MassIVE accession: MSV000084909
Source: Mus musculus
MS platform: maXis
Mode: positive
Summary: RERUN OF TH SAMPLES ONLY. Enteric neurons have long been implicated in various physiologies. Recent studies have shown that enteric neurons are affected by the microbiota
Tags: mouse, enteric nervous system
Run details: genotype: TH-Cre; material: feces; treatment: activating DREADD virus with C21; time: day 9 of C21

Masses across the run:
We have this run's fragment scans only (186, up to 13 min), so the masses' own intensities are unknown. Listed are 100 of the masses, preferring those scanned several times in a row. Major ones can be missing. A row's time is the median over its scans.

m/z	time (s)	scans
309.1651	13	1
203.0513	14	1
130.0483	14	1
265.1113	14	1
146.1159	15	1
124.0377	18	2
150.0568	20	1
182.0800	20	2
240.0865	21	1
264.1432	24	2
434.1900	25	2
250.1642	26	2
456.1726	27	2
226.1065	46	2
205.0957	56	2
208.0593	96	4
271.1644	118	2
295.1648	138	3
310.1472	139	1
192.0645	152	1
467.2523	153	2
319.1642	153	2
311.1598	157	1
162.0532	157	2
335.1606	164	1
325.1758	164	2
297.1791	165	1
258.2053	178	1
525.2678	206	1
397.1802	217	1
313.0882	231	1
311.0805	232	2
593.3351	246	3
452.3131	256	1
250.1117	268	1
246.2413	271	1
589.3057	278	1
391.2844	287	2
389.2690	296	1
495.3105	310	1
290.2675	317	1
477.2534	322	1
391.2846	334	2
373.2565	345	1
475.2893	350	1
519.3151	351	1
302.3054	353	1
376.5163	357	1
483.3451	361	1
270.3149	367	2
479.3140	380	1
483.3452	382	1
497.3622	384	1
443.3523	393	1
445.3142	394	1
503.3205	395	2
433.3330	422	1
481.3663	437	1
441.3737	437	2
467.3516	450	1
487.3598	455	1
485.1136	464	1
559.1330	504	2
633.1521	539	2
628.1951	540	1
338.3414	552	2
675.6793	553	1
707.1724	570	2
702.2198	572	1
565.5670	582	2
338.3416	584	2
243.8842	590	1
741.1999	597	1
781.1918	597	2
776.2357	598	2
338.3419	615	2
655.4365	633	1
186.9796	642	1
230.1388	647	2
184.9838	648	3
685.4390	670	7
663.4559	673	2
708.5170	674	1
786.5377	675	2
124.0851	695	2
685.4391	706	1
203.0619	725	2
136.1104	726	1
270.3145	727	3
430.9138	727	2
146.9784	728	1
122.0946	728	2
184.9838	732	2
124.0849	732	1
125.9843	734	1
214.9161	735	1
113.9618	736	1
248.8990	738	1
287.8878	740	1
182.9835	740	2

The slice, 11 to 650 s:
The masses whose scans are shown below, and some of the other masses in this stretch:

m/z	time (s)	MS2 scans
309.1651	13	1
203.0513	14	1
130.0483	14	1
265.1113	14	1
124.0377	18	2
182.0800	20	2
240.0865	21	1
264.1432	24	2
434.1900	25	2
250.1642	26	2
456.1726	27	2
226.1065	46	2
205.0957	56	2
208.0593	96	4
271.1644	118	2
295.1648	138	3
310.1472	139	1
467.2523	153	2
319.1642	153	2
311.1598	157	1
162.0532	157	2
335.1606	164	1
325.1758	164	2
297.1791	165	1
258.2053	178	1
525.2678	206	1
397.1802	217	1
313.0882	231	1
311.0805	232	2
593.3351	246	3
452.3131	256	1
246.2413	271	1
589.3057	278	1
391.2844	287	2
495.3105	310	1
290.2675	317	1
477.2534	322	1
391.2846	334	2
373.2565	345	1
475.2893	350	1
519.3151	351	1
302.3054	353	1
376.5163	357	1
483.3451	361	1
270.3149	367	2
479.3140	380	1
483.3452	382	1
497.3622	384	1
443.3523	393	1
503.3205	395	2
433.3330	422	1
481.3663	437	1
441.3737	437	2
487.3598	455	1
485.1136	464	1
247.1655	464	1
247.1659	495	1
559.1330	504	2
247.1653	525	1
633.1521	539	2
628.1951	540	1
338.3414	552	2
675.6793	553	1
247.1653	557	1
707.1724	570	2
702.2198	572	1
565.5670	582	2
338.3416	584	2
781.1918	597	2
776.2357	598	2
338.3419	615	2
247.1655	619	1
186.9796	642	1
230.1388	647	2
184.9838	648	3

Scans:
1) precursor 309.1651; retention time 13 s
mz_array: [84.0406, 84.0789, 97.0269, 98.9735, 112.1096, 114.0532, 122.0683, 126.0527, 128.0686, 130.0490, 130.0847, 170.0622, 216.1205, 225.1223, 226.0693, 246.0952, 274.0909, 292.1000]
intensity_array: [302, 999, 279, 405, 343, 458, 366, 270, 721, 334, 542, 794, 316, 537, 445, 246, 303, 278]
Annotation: Best ion formula, uncertain: C12H25N2O7+. This spectrum alone may not be enough to confirm it.
Structure candidates for C12H24N2O7 [M+H]+, most likely first: fructosyl-lysine, NC(CCCCNCC(=O)C(O)C(O)C(O)CO)C(=O)O 14% | none of these 86%
Peak assignments: m/z 246.0952 C10H16NO6+ | m/z 225.1223 C11H17N2O3+ | m/z 216.1205 C10H18NO4+ (loss of C2H7NO3) | m/z 170.0622 C4H12NO6+ (loss of C8H13NO) | m/z 130.0847 C6H12NO2+ (loss of C6H13NO5) | m/z 130.0490 C5H8NO3+ (loss of C7H17NO4) | m/z 128.0686 C6H10NO2+ (loss of C6H15NO5) | m/z 126.0527 C6H8NO2+ | m/z 114.0532 C5H8NO2+ (loss of C7H17NO5) | m/z 112.1096 C7H14N+ (loss of C5H11NO7) | m/z 97.0269 C5H5O2+ | m/z 84.0789 C5H10N+

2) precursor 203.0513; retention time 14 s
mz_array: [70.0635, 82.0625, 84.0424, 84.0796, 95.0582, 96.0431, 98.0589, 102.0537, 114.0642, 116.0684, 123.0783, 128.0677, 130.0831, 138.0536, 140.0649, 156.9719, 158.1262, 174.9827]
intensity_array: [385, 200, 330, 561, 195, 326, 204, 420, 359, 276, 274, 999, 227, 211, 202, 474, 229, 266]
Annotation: Unassigned.

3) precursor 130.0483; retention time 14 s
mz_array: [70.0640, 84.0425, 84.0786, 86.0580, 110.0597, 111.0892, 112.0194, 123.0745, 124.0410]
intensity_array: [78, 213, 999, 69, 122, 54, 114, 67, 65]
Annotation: Precursor loses CH2O2 to 84.0425. Small ions: 86.0580 C4H8NO+, 70.0640 C4H8N+.

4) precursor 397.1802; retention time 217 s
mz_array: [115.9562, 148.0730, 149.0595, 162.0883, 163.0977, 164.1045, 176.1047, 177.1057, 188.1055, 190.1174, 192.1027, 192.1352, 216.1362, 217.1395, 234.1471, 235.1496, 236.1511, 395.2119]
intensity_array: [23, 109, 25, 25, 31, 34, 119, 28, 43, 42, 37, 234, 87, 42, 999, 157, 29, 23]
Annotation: Best ion formula, uncertain: C19H29N2O5S+.
Peak assignments: m/z 216.1362 C14H18NO+ (loss of C5H11NO4S) | m/z 192.1352 C12H18NO+ | m/z 188.1055 C12H14NO+ | m/z 176.1047 C11H14NO+ | m/z 148.0730 C9H10NO+

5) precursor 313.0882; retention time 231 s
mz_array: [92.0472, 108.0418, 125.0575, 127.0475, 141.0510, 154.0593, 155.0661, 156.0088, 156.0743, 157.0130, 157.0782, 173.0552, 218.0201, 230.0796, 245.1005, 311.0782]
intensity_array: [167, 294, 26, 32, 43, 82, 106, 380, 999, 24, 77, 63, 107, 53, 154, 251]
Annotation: [M+H]+ of C12H14N4O4S; a weak lead is Sulfadimethoxine, COc1cc(NS(=O)(=O)c2ccc(N)cc2)nc(OC)n1 or something close to it. What was isolated is the M+2 isotope of that ion.

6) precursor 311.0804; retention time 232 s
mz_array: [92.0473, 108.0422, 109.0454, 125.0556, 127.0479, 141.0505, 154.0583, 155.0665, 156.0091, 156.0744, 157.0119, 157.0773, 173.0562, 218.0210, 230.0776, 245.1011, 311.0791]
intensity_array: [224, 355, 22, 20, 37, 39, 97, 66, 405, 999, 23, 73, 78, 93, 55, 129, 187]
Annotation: Likely Sulfadimethoxine, COc1cc(NS(=O)(=O)c2ccc(N)cc2)nc(OC)n1 (C12H14N4O4S, [M+H]+). Likely class: Benzene and substituted derivatives.
Structure candidates for C12H14N4O4S [M+H]+, most likely first: Sulfadimethoxine, COc1cc(NS(=O)(=O)c2ccc(N)cc2)nc(OC)n1 79% | sulphamoprine, COc1cc(OC)nc(NS(=O)(=O)c2ccc(N)cc2)n1 9% | Sulfadoxine, COc1ncnc(NS(=O)(=O)c2ccc(N)cc2)c1OC 5% | none of these 7%
Peak assignments: m/z 311.0791 C12H15N4O4S+ precursor | m/z 245.1011 C12H13N4O2+ (loss of H2O2S) | m/z 218.0210 C6H8N3O4S+ (loss of C6H7N) | m/z 156.0744 C6H10N3O2+ (loss of C6H5NO2S) | m/z 156.0091 C6H6NO2S+ (loss of C6H9N3O2) | m/z 154.0583 C6H8N3O2+ (loss of C6H7NO2S) | m/z 108.0422 C6H6NO+ | m/z 92.0473 C6H6N+

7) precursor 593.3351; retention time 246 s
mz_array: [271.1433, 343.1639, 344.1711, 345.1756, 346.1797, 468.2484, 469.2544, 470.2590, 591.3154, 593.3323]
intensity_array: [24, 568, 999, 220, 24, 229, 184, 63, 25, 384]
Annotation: C33H45N4O6+; most likely C33H44N4O6 as [M+H]+. No structure assigned. Likely class: Tetrapyrroles and derivatives.
Structure candidates for C33H44N4O6 [M+H]+, most likely first: CCC1=C(C)C(=O)NC1CC1=NC(=Cc2[nH]c(CC3NC(=O)C(CC)C3C)c(C)c2CCC(=O)O)C(CCC(=O)O)=C1C (in silico) 12% | CCC=C(C)C(Cc1[nH]c(C=C2N=C(CC3NC(=O)C(C)=C3CC)C(C)=C2CCC(=O)O)c(CCC(=O)O)c1C)NC=O 4% | none of these 84%
Peak assignments: m/z 593.3323 C33H45N4O6+ precursor | m/z 469.2544 C28H37O6+ (loss of C5H8N4) | m/z 344.1711 C22H22N3O+

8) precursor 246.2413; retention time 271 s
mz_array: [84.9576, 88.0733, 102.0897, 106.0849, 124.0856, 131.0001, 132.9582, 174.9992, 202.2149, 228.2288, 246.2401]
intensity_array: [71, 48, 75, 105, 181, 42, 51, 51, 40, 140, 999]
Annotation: Ion formula C14H32NO2+; adduct and structure open.
Peak assignments: m/z 246.2401 C14H32NO2+ precursor | m/z 228.2288 C14H30NO+ (loss of H2O) | m/z 202.2149 C12H28NO+ (loss of C2H4O)

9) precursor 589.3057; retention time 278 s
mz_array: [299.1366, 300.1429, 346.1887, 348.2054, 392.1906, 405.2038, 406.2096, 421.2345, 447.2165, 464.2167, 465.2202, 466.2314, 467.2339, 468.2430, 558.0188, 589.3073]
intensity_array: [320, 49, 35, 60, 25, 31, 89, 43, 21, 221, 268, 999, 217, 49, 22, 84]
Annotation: C33H41N4O6+; most likely C33H40N4O6 as [M+H]+. No structure assigned. Likely class: Tetrapyrroles and derivatives.
Structure candidates for C33H40N4O6 [M+H]+, most likely first: CC=C1C(=CC2=NC(=Cc3[nH]c(CC4NC(=O)C(CC)=C4C)c(C)c3CCC(=O)O)C(CCC(=O)O)=C2C)NC(=O)C1C (in silico) 13% | none of these 87%
Peak assignments: m/z 465.2202 C28H33O6+ (loss of C5H8N4)

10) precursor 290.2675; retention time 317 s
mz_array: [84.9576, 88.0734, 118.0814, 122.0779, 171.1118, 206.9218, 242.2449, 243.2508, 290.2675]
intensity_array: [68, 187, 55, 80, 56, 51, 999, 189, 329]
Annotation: C16H36NO3+; most likely C16H35NO3 as [M+H]+. No structure assigned. Likely class: Organonitrogen compounds.
Structure candidates for C16H35NO3 [M+H]+, most likely first: N,N-bis(2-hydroxyethyl)dodecan-1-amine oxide, CCCCCCCCCCCC[N+]([O-])(CCO)CCO 46% | none of these 54%
Peak assignments: m/z 290.2675 C16H36NO3+ precursor | m/z 242.2449 C15H32NO+ (loss of CH4O2) | m/z 88.0734 C4H10NO+

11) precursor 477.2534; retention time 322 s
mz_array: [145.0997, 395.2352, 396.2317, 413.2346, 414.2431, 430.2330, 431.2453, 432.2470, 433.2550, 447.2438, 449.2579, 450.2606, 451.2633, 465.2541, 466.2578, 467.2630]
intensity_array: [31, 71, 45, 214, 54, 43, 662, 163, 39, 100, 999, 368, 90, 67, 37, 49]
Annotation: Precursor loses CH2O2 to 431.2453, CH2O2 + H2O to 413.2346.

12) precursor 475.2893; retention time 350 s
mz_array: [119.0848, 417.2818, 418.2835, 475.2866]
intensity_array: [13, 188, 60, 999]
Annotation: C22H44NaO9+; most likely C22H44O9 as [M+Na]+. No structure assigned. This scan alone may not settle the call.
Structure candidates for C22H44O9 [M+Na]+, most likely first: CCCCCCCCOCCOCCOCCOCCOCCOCCOCC(=O)O 33% | none of these 67%
Peak assignments: m/z 475.2866 C22H44NaO9+ precursor | m/z 119.0848 C9H11+

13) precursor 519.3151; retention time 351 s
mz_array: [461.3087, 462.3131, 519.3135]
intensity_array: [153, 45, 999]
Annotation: Tentatively CCCCCCCCOCCOCCOCCOCCOCCOCCOCCOCC(=O)O (C24H48O10, [M+Na]+). Likely class: Carboxylic acids and derivatives.
Structure candidates for C24H48O10 [M+Na]+, most likely first: CCCCCCCCOCCOCCOCCOCCOCCOCCOCCOCC(=O)O 60% | none of these 40%
Peak assignments: m/z 519.3135 C24H48NaO10+ precursor | m/z 461.3087 C24H45O8+

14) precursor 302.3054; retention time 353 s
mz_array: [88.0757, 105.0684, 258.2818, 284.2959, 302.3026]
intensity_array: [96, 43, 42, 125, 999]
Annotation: C18H40NO2+; most likely C18H39NO2 as [M+H]+. No structure assigned.

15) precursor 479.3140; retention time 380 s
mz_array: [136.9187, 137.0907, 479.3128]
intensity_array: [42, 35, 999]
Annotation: Ion formula C29H44NaO4+; adduct and structure open. Another ion of the same compound would help confirm this.

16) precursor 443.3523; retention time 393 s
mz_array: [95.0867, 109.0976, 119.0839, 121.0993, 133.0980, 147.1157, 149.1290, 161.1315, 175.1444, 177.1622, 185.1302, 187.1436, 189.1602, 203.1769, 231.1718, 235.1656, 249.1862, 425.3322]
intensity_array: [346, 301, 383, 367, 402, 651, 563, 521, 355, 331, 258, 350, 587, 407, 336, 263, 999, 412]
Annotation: Best ion formula, uncertain: C29H47O3+.
Peak assignments: m/z 425.3322 C29H45O2+ (loss of H2O) | m/z 235.1656 C15H23O2+ | m/z 231.1718 C16H23O+ | m/z 203.1769 C15H23+ | m/z 189.1602 C14H21+ | m/z 185.1302 C14H17+ | m/z 177.1622 C13H21+ | m/z 175.1444 C13H19+ | m/z 161.1315 C12H17+ | m/z 149.1290 C11H17+ | m/z 147.1157 C11H15+ | m/z 133.0980 C10H13+ | m/z 121.0993 C9H13+ | m/z 119.0839 C9H11+

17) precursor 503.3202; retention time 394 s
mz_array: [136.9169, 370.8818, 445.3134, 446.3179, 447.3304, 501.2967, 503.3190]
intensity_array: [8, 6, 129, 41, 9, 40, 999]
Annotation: Best ion formula, uncertain: C24H48NaO9+.
Structure candidates for C24H48O9 [M+Na]+, most likely first: CCCCCCCCCCOCCOCCOCCOCCOCCOCCOCC(=O)O 43% | none of these 57%

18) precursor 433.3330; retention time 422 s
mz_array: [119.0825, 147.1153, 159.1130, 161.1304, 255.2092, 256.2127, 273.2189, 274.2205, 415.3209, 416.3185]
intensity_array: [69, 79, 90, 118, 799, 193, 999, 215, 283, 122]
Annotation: [M+H]+ of C27H44O4; a weak lead is Barbourgenin, CC1C2C(CC3C4CCC5CC(O)CCC5(C)C4CCC32C)OC12CCC(CO)CO2 or something close to it.
Peak assignments: m/z 273.2189 C19H29O+ (loss of C8H16O3) | m/z 255.2092 C19H27+ (loss of C8H18O4) | m/z 161.1304 C12H17+ | m/z 147.1153 C11H15+ | m/z 119.0825 C9H11+

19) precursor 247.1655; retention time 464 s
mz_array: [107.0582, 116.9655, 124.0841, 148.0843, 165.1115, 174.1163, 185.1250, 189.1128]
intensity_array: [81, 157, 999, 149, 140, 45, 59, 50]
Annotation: Best ion formula, uncertain: C12H19N6+.
Peak assignments: m/z 189.1128 C10H13N4+ (loss of C2H6N2) | m/z 165.1115 C8H13N4+ (loss of C4H6N2) | m/z 148.0843 C8H10N3+ (loss of C4H9N3) | m/z 124.0841 C6H10N3+ (loss of C6H9N3) | m/z 107.0582 C6H7N2+ (loss of C6H12N4)

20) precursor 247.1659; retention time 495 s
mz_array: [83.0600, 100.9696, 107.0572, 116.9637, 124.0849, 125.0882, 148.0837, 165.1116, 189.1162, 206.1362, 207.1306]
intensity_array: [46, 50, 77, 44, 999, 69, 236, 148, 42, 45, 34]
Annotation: Best ion formula, uncertain: C12H19N6+.
Peak assignments: m/z 206.1362 C10H16N5+ (loss of C2H3N) | m/z 165.1116 C8H13N4+ (loss of C4H6N2) | m/z 148.0837 C8H10N3+ (loss of C4H9N3) | m/z 124.0849 C6H10N3+ (loss of C6H9N3) | m/z 83.0600 C4H7N2+ (loss of C8H12N4)

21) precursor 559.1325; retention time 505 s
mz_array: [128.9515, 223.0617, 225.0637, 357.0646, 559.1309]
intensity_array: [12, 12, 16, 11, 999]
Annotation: Likely siloxane background ion. This scan alone may not settle the call.

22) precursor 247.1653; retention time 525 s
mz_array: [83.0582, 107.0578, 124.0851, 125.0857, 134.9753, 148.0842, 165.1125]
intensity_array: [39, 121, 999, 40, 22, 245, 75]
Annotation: Best ion formula, uncertain: C12H19N6+.
Peak assignments: m/z 165.1125 C8H13N4+ (loss of C4H6N2) | m/z 148.0842 C8H10N3+ (loss of C4H9N3) | m/z 124.0851 C6H10N3+ (loss of C6H9N3) | m/z 107.0578 C6H7N2+ (loss of C6H12N4)

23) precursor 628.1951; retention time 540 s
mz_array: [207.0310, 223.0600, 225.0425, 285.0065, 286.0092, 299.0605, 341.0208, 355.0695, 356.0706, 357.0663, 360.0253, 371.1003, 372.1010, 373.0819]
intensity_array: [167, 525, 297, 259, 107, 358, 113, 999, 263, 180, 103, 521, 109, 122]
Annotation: Likely siloxane background ion.

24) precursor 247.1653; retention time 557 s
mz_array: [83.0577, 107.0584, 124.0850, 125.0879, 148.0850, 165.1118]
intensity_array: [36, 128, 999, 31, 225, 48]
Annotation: Best ion formula, uncertain: C12H19N6+.
Peak assignments: m/z 165.1118 C8H13N4+ (loss of C4H6N2) | m/z 148.0850 C8H10N3+ (loss of C4H9N3) | m/z 124.0850 C6H10N3+ (loss of C6H9N3) | m/z 107.0584 C6H7N2+ (loss of C6H12N4)

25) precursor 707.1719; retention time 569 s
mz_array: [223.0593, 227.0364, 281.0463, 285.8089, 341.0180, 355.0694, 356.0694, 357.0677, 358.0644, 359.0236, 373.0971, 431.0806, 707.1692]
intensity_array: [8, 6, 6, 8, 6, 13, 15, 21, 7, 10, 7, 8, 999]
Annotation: Likely siloxane background ion. This scan alone may not settle the call.

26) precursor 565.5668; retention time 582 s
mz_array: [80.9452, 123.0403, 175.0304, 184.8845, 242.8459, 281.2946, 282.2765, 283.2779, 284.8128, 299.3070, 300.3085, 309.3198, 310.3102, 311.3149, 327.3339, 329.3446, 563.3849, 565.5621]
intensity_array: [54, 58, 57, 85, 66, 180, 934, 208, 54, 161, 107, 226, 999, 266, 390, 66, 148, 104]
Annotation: [M+H]+ of C36H72N2O2; probably N-[2-(hexadecanoylamino)ethyl]octadecanamide, CCCCCCCCCCCCCCCCCC(=O)NCCNC(=O)CCCCCCCCCCCCCCC or a near isomer.
Peak assignments: m/z 565.5621 C36H73N2O2+ precursor | m/z 327.3339 C20H43N2O+ | m/z 310.3102 C20H40NO+ | m/z 309.3198 C20H41N2+ | m/z 282.2765 C18H36NO+ | m/z 281.2946 C18H37N2+

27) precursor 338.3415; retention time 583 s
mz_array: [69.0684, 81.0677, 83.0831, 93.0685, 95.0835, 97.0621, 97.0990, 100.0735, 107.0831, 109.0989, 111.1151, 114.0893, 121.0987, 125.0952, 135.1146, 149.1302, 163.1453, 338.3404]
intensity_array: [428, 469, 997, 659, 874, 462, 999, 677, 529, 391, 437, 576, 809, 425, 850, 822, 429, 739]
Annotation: C22H44NO+; most likely C22H43NO as [M+H]+. No structure assigned. Likely class: Fatty Acyls.
Peak assignments: m/z 338.3404 C22H44NO+ precursor | m/z 163.1453 C12H19+ | m/z 149.1302 C11H17+ | m/z 135.1146 C10H15+ | m/z 125.0952 C8H13O+ | m/z 121.0987 C9H13+ | m/z 114.0893 C6H12NO+ | m/z 111.1151 C8H15+ | m/z 109.0989 C8H13+ | m/z 107.0831 C8H11+ | m/z 100.0735 C5H10NO+ | m/z 97.0990 C7H13+ | m/z 97.0621 C6H9O+ | m/z 95.0835 C7H11+ | m/z 93.0685 C7H9+ | m/z 83.0831 C6H11+ | m/z 81.0677 C6H9+ | m/z 69.0684 C5H9+

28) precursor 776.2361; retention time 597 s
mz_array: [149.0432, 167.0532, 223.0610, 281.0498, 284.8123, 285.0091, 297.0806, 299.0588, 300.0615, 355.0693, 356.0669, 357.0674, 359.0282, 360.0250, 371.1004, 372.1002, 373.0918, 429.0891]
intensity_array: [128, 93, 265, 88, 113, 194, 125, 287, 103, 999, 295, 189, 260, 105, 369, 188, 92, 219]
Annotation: Likely siloxane background ion.

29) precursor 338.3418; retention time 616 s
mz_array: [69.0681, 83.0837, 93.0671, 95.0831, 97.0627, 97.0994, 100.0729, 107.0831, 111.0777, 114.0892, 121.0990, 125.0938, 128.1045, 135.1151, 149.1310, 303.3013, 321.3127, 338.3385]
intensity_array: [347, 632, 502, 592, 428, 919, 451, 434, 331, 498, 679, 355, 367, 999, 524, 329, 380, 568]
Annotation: C22H44NO+; most likely C22H43NO as [M+H]+. No structure assigned. Likely class: Fatty Acyls.
Peak assignments: m/z 338.3385 C22H44NO+ precursor | m/z 321.3127 C22H41O+ (loss of NH3) | m/z 303.3013 C22H39+ (loss of H2O + NH3) | m/z 149.1310 C11H17+ | m/z 135.1151 C10H15+ | m/z 128.1045 C7H14NO+ | m/z 125.0938 C8H13O+ | m/z 121.0990 C9H13+ | m/z 114.0892 C6H12NO+ | m/z 111.0777 C7H11O+ | m/z 107.0831 C8H11+ | m/z 100.0729 C5H10NO+ | m/z 97.0994 C7H13+ | m/z 97.0627 C6H9O+ | m/z 95.0831 C7H11+ | m/z 93.0671 C7H9+ | m/z 83.0837 C6H11+ | m/z 69.0681 C5H9+

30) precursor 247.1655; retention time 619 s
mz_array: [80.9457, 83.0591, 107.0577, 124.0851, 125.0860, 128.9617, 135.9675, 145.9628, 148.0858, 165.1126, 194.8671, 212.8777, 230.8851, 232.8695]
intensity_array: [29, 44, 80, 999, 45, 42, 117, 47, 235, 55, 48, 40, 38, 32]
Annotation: Best ion formula, uncertain: C12H19N6+.
Peak assignments: m/z 165.1126 C8H13N4+ (loss of C4H6N2) | m/z 148.0858 C8H10N3+ (loss of C4H9N3) | m/z 124.0851 C6H10N3+ (loss of C6H9N3) | m/z 107.0577 C6H7N2+ (loss of C6H12N4) | m/z 83.0591 C4H7N2+ (loss of C8H12N4)

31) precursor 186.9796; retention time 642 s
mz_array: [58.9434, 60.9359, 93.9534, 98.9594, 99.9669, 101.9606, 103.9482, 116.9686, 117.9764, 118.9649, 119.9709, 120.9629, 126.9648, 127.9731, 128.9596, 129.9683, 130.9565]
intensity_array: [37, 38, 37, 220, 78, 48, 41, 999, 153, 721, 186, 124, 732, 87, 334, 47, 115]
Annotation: Likely inorganic or metal-containing ion.

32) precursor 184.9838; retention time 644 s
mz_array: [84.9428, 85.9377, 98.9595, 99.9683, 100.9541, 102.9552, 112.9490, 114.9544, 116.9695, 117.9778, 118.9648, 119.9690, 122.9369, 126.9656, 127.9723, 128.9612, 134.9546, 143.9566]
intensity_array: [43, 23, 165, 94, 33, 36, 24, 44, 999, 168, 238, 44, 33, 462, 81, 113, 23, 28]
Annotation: Likely inorganic or metal-containing ion.

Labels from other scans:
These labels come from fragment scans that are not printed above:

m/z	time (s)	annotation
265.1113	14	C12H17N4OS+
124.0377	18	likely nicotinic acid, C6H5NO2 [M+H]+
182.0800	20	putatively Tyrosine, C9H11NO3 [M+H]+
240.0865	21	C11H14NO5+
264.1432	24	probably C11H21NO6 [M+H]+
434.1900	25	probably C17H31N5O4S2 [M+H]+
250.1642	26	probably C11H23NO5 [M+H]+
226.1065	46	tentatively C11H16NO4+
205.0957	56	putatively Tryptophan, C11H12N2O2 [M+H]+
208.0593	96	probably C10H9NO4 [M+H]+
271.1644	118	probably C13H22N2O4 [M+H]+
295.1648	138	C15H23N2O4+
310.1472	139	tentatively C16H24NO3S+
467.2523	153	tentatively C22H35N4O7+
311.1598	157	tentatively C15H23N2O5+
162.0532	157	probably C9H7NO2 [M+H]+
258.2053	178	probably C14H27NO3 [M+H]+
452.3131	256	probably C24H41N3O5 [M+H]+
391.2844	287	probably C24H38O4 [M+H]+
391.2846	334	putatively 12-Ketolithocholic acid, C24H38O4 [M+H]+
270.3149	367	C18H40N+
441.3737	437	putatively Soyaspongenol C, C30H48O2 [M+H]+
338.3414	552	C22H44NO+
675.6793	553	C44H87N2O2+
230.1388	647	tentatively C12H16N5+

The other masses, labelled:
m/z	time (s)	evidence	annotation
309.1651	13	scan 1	tentatively C12H25N2O7+
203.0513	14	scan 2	no label
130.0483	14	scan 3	no label
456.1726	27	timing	probably [M+Na]+ of the molecule that gives 434.1900 (C17H31N5O4S2)
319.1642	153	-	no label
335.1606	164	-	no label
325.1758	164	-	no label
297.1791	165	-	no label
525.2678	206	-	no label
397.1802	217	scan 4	tentatively C19H29N2O5S+
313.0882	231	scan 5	perhaps an isotope peak of C12H15N4O4S+
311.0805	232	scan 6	likely Sulfadimethoxine, C12H14N4O4S [M+H]+, often an added standard
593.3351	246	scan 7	probably C33H44N4O6 [M+H]+
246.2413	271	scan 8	C14H32NO2+
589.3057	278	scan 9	probably C33H40N4O6 [M+H]+
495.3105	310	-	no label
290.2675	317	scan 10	probably C16H35NO3 [M+H]+
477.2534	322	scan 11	no label
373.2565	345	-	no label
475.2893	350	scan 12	probably C22H44O9 [M+Na]+
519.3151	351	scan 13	tentatively CCCCCCCCOCCOCCOCCOCCOCCOCCOCCOCC(=O)O, C24H48O10 [M+Na]+, usually a lab contaminant
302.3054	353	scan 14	probably C18H39NO2 [M+H]+
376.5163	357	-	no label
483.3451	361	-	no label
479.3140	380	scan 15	probably C29H44NaO4+
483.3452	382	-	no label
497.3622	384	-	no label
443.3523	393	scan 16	tentatively C29H47O3+
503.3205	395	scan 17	tentatively C24H48NaO9+
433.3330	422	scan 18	tentatively Barbourgenin or an isomer, C27H44O4 [M+H]+
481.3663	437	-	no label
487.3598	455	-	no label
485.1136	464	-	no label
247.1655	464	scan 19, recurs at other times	tentatively C12H19N6+ (perhaps background, or a peak's tail)
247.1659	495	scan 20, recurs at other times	tentatively C12H19N6+ (perhaps background, or a peak's tail)
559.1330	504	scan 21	probably a siloxane background ion
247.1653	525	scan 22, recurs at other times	tentatively C12H19N6+ (perhaps background, or a peak's tail)
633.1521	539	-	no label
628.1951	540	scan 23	probably a siloxane background ion
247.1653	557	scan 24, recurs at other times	tentatively C12H19N6+ (perhaps background, or a peak's tail)
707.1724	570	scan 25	probably a siloxane background ion
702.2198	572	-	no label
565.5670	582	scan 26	likely N-[2-(hexadecanoylamino)ethyl]octadecanamide or an isomer, C36H72N2O2 [M+H]+, usually a lab contaminant
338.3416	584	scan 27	probably C22H43NO [M+H]+
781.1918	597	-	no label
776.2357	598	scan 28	probably a siloxane background ion
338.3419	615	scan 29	probably C22H43NO [M+H]+
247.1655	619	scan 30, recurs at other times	tentatively C12H19N6+ (perhaps background, or a peak's tail)
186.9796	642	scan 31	probably an inorganic or metal-containing ion
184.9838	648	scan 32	probably an inorganic or metal-containing ion

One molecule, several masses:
- At 25 s, 2 masses probably come from one molecule, C17H31N5O4S2: 434.1900 [M+H]+ and 456.1726 [M+Na]+.